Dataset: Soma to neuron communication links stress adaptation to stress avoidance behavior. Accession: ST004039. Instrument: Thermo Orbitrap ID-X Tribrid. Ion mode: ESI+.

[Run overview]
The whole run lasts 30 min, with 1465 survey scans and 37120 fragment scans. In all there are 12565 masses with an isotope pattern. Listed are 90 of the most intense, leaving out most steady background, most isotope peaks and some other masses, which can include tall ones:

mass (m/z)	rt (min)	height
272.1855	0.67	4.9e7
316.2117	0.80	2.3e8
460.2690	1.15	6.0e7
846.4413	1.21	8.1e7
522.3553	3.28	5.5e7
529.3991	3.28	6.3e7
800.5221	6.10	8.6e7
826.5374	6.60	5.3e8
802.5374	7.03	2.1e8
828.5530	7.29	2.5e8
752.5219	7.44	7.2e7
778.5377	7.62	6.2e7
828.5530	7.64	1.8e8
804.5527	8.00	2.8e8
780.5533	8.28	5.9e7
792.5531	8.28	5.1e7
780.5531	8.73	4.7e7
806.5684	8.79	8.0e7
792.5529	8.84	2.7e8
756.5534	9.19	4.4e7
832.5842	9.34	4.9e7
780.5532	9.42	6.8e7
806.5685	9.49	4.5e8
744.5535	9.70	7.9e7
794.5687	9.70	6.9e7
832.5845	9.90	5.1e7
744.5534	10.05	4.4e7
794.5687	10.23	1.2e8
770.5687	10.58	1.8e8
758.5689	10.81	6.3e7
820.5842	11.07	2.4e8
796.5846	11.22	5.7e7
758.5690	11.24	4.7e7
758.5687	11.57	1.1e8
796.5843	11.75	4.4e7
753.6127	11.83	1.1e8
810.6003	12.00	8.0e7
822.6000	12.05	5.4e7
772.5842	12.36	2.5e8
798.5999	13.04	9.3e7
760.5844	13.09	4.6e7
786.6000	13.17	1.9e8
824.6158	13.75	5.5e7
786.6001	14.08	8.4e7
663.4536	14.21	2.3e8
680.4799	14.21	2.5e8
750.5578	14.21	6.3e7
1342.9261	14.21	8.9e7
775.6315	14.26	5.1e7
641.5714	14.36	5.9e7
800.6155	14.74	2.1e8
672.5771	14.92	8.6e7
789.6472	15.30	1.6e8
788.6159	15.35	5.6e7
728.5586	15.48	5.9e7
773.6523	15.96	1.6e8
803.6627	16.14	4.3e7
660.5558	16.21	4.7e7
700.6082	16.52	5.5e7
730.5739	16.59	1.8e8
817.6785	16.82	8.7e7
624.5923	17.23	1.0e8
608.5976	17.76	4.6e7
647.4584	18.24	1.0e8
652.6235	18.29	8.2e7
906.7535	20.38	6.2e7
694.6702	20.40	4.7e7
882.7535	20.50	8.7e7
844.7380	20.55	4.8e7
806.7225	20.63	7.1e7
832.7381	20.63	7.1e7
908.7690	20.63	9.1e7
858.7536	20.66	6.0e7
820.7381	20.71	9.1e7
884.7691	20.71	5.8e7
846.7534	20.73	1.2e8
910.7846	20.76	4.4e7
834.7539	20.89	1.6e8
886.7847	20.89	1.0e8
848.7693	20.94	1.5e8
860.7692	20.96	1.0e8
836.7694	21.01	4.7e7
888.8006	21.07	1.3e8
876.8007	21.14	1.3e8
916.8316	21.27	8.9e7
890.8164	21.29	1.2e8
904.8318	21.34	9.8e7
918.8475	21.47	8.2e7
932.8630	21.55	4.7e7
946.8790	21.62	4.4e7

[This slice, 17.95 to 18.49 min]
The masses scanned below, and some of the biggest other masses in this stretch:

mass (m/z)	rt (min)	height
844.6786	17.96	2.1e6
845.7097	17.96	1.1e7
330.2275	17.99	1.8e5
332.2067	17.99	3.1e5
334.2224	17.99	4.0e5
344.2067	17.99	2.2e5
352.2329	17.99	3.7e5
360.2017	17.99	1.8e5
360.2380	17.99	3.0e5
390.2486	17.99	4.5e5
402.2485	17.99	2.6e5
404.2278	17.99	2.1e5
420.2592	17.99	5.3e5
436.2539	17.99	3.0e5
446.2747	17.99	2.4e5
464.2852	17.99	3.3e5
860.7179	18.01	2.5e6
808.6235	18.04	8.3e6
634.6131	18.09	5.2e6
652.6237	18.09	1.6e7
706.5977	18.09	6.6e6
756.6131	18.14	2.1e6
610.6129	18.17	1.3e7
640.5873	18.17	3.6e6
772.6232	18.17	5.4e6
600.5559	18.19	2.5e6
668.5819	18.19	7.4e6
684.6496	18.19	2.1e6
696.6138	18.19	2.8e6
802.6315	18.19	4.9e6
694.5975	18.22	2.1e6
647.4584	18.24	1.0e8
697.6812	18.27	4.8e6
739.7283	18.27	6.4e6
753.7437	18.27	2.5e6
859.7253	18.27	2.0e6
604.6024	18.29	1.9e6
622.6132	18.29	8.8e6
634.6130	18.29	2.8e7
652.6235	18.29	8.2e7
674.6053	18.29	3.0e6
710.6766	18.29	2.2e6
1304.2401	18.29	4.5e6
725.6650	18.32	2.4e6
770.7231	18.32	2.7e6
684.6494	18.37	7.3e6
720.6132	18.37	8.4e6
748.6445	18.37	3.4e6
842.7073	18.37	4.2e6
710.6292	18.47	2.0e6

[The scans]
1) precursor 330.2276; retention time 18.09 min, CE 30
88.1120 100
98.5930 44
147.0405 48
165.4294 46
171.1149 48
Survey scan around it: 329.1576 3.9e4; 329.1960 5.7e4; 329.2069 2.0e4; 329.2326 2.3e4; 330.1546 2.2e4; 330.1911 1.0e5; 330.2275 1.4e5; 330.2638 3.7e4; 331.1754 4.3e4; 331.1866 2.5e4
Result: Best ion formula, uncertain: C17H32NO5+. A better scan would help confirm this. Some main peaks are unassigned, so the spectrum may be mixed. The spectrum may be mixed.

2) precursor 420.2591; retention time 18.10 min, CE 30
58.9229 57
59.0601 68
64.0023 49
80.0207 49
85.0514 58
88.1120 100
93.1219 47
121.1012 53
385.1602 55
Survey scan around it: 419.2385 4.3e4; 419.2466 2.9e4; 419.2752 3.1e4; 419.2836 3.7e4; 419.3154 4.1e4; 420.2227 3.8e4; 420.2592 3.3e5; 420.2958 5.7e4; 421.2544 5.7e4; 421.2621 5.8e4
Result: The ion is C20H38NO8+. A better scan would help confirm this. Some main peaks are unassigned, so the spectrum may be mixed.

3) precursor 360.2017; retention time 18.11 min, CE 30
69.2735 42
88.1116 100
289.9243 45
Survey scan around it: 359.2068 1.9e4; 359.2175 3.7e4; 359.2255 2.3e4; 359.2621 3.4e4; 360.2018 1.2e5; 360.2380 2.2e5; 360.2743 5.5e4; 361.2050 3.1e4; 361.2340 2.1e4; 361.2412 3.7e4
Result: Best ion formula, uncertain: C17H30NO7+. This ion alone may not settle the call. The spectrum may be mixed.
Peaks: 88.1116: C5H14N+

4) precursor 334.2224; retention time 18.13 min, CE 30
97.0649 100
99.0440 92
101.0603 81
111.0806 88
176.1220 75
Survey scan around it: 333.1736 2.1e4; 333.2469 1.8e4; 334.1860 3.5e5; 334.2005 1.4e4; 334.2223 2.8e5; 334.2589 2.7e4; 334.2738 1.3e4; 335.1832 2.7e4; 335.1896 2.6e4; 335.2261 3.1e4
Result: The ion is C16H32NO6+.
Peaks: 97.0649: C6H9O+; 99.0440: C5H7O2+; 101.0603: C5H9O2+; 111.0806: C7H11O+

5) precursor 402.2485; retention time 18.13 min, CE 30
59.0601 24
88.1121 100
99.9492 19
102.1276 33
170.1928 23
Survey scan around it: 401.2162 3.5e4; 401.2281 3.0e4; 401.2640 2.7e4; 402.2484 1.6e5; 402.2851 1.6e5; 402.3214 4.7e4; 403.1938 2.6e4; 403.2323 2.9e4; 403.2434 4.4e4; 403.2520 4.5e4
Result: Best ion formula, uncertain: C20H36NO7+. This ion alone may not settle the call. The spectrum may be mixed.
Peaks: 88.1121: C5H14N+; 102.1276: C6H16N+

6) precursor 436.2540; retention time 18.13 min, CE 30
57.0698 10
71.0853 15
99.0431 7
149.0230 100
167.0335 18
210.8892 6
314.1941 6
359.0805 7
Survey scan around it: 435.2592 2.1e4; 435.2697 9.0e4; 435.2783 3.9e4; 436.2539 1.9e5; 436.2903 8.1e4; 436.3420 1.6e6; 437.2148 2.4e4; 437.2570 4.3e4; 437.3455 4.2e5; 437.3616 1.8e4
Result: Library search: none. No formula scored well. By mass alone: 71.0853 C5H11+, 57.0698 C4H9+. The spectrum may be mixed.

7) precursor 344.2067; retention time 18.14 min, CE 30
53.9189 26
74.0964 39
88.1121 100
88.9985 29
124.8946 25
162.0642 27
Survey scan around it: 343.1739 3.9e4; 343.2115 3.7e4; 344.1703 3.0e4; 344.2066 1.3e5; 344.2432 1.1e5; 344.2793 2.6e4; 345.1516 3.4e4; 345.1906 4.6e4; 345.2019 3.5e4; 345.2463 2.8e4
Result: Best ion formula, uncertain: C17H30NO6+. This ion alone may not settle the call. The spectrum may be mixed.
Peaks: 74.0964: C4H12N+; 88.1121: C5H14N+

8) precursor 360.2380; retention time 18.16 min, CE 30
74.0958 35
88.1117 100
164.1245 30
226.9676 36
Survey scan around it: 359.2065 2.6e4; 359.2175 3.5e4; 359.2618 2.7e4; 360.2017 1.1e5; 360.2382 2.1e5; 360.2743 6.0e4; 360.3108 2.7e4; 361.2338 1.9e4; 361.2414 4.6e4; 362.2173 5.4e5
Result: Best ion formula, uncertain: C18H34NO6+. A better scan would help confirm this.
Peaks: 74.0958: C4H12N+; 88.1117: C5H14N+

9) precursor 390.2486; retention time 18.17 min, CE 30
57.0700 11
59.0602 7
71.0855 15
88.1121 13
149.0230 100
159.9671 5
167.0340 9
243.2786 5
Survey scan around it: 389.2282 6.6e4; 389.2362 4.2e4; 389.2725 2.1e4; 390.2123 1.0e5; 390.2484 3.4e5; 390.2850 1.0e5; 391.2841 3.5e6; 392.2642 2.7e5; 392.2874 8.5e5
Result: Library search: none. No formula scored well. By mass alone: 88.1121 C5H14N+, 71.0855 C5H11+, 59.0602 C2H7N2+, 57.0700 C4H9+.

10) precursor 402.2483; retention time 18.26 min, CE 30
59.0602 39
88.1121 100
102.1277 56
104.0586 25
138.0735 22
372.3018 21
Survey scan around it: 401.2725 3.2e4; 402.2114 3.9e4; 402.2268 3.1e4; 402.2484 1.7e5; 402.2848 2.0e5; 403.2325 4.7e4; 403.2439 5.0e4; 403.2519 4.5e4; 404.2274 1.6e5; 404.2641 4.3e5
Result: Best ion formula, uncertain: C20H36NO7+. This ion alone may not settle the call. The spectrum may be mixed.
Peaks: 88.1121: C5H14N+; 102.1277: C6H16N+

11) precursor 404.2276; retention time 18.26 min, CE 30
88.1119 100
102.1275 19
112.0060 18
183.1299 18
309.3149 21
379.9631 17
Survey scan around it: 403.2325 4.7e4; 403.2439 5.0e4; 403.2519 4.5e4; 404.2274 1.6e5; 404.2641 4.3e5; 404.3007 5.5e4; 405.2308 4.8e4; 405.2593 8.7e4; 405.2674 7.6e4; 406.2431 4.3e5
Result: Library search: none. No formula scored well. By mass alone: 102.1275 C6H16N+, 88.1119 C5H14N+. The spectrum may be mixed.

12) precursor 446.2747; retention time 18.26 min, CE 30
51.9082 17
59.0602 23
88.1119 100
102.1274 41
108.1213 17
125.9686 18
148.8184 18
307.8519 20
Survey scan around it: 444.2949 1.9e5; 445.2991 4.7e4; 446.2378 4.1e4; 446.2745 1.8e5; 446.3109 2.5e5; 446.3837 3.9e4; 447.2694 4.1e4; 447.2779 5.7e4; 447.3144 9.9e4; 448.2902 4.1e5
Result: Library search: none. No formula scored well. By mass alone: 102.1274 C6H16N+, 88.1119 C5H14N+, 59.0602 C2H7N2+. The spectrum may be mixed.

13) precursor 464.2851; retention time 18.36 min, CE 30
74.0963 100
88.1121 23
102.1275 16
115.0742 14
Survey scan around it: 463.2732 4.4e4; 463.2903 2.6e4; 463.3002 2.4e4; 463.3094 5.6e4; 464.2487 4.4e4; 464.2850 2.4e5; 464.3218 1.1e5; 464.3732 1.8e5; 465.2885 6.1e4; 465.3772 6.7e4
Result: Best ion formula, uncertain: C22H42NO9+. This ion alone may not settle the call. The spectrum may be mixed.
Peaks: 74.0963: C4H12N+; 88.1121: C5H14N+; 102.1275: C6H16N+; 115.0742: C6H11O2+

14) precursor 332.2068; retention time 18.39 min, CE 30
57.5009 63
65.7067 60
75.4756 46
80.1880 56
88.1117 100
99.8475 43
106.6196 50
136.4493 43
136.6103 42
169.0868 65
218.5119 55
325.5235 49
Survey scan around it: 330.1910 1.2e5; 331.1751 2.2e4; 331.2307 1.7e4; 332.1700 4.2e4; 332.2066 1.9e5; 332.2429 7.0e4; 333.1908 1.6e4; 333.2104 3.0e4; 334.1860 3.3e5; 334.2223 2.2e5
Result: Best ion formula, uncertain: C16H30NO6+. This ion alone may not settle the call. Some main peaks are unassigned, so the spectrum may be mixed.

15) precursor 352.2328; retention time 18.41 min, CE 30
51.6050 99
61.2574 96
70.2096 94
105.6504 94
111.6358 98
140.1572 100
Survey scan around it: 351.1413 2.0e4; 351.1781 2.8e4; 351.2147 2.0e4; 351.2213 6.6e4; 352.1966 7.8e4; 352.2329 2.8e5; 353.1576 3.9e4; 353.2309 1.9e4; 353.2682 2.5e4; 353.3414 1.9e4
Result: Best ion formula, uncertain: C16H34NO7+. This ion alone may not settle the call. Some main peaks are unassigned, so the spectrum may be mixed.

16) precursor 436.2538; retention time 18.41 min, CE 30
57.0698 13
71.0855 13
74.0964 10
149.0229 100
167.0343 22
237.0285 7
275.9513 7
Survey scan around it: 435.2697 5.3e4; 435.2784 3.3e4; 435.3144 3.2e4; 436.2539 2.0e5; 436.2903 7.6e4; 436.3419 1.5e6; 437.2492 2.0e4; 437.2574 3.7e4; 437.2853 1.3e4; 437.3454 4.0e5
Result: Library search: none. No formula scored well. By mass alone: 74.0964 C4H12N+, 71.0855 C5H11+, 57.0698 C4H9+. The spectrum may be mixed.

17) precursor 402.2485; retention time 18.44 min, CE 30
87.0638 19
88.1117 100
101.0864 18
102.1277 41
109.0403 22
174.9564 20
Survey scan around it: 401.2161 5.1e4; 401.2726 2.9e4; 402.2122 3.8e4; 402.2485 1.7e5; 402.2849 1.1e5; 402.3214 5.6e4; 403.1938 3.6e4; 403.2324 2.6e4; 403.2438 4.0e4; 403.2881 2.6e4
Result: Best ion formula, uncertain: C20H36NO7+. This ion alone may not settle the call. The spectrum may be mixed.
Peaks: 88.1117: C5H14N+; 102.1277: C6H16N+

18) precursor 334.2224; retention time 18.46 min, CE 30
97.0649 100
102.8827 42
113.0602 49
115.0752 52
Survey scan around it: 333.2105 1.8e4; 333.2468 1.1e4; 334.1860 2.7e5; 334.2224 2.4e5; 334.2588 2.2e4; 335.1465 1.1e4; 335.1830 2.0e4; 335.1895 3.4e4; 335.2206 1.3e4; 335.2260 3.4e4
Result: The ion is C16H32NO6+.
Peaks: 97.0649: C6H9O+; 113.0602: C6H9O2+; 115.0752: C6H11O2+

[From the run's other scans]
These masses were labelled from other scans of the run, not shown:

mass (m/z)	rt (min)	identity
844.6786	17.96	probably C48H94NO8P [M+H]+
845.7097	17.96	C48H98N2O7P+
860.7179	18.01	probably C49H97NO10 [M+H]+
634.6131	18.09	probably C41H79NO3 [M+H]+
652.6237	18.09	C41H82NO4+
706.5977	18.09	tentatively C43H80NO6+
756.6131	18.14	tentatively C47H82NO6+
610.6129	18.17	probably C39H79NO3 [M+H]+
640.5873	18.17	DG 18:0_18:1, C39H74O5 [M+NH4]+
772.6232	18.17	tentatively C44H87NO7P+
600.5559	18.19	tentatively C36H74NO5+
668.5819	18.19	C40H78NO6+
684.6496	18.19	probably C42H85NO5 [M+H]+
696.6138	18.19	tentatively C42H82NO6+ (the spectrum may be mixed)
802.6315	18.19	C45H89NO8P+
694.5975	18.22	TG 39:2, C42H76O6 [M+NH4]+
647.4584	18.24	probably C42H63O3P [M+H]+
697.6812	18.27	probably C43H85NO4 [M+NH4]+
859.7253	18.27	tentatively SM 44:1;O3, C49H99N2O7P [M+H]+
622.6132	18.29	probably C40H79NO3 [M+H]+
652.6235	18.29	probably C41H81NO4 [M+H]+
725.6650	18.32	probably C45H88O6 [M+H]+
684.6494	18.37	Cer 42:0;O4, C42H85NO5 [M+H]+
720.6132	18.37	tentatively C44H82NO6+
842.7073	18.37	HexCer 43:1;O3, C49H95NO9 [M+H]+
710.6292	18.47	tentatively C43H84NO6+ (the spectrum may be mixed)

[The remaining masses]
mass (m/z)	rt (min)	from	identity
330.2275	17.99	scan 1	tentatively C17H32NO5+ (the spectrum may be mixed)
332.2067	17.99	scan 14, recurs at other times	tentatively C16H30NO6+ (the spectrum may be mixed) (perhaps background, or a peak's tail)
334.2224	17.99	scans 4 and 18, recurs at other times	C16H32NO6+ (perhaps background, or a peak's tail)
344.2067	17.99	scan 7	tentatively C17H30NO6+ (the spectrum may be mixed)
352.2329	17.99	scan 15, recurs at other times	tentatively C16H34NO7+ (the spectrum may be mixed) (perhaps background, or a peak's tail)
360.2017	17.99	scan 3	tentatively C17H30NO7+ (the spectrum may be mixed)
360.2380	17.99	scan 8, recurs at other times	tentatively C18H34NO6+ (perhaps background, or a peak's tail)
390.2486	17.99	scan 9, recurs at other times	no label (perhaps background, or a peak's tail)
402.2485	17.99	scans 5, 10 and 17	tentatively C20H36NO7+ (the spectrum may be mixed)
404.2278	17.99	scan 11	no label
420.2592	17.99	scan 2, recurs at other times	probably C20H38NO8+ (the spectrum may be mixed) (perhaps background, or a peak's tail)
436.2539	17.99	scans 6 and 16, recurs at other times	no label (perhaps background, or a peak's tail)
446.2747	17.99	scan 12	no label
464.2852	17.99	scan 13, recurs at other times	tentatively C22H42NO9+ (the spectrum may be mixed) (perhaps background, or a peak's tail)
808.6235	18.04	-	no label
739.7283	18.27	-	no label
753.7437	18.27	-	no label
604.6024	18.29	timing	probably [M+H-H2O]+ of the molecule that gives 622.6132 (C40H79NO3)
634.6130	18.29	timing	probably [M+H-H2O]+ of the molecule that gives 652.6235 (C41H81NO4)
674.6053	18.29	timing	probably [M+Na]+ of the molecule that gives 652.6235 (C41H81NO4)
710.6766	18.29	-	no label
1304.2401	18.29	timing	probably [2M+H]+ of the molecule that gives 652.6235 (C41H81NO4)
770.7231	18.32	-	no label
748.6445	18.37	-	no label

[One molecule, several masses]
- At 18.29 min, 4 masses probably come from one molecule, C41H81NO4: 652.6235 [M+H]+, 674.6053 [M+Na]+, 634.6130 [M+H-H2O]+ and 1304.2401 [2M+H]+.
- At 18.29 min, 2 masses probably come from one molecule, C40H79NO3: 622.6132 [M+H]+ and 604.6024 [M+H-H2O]+.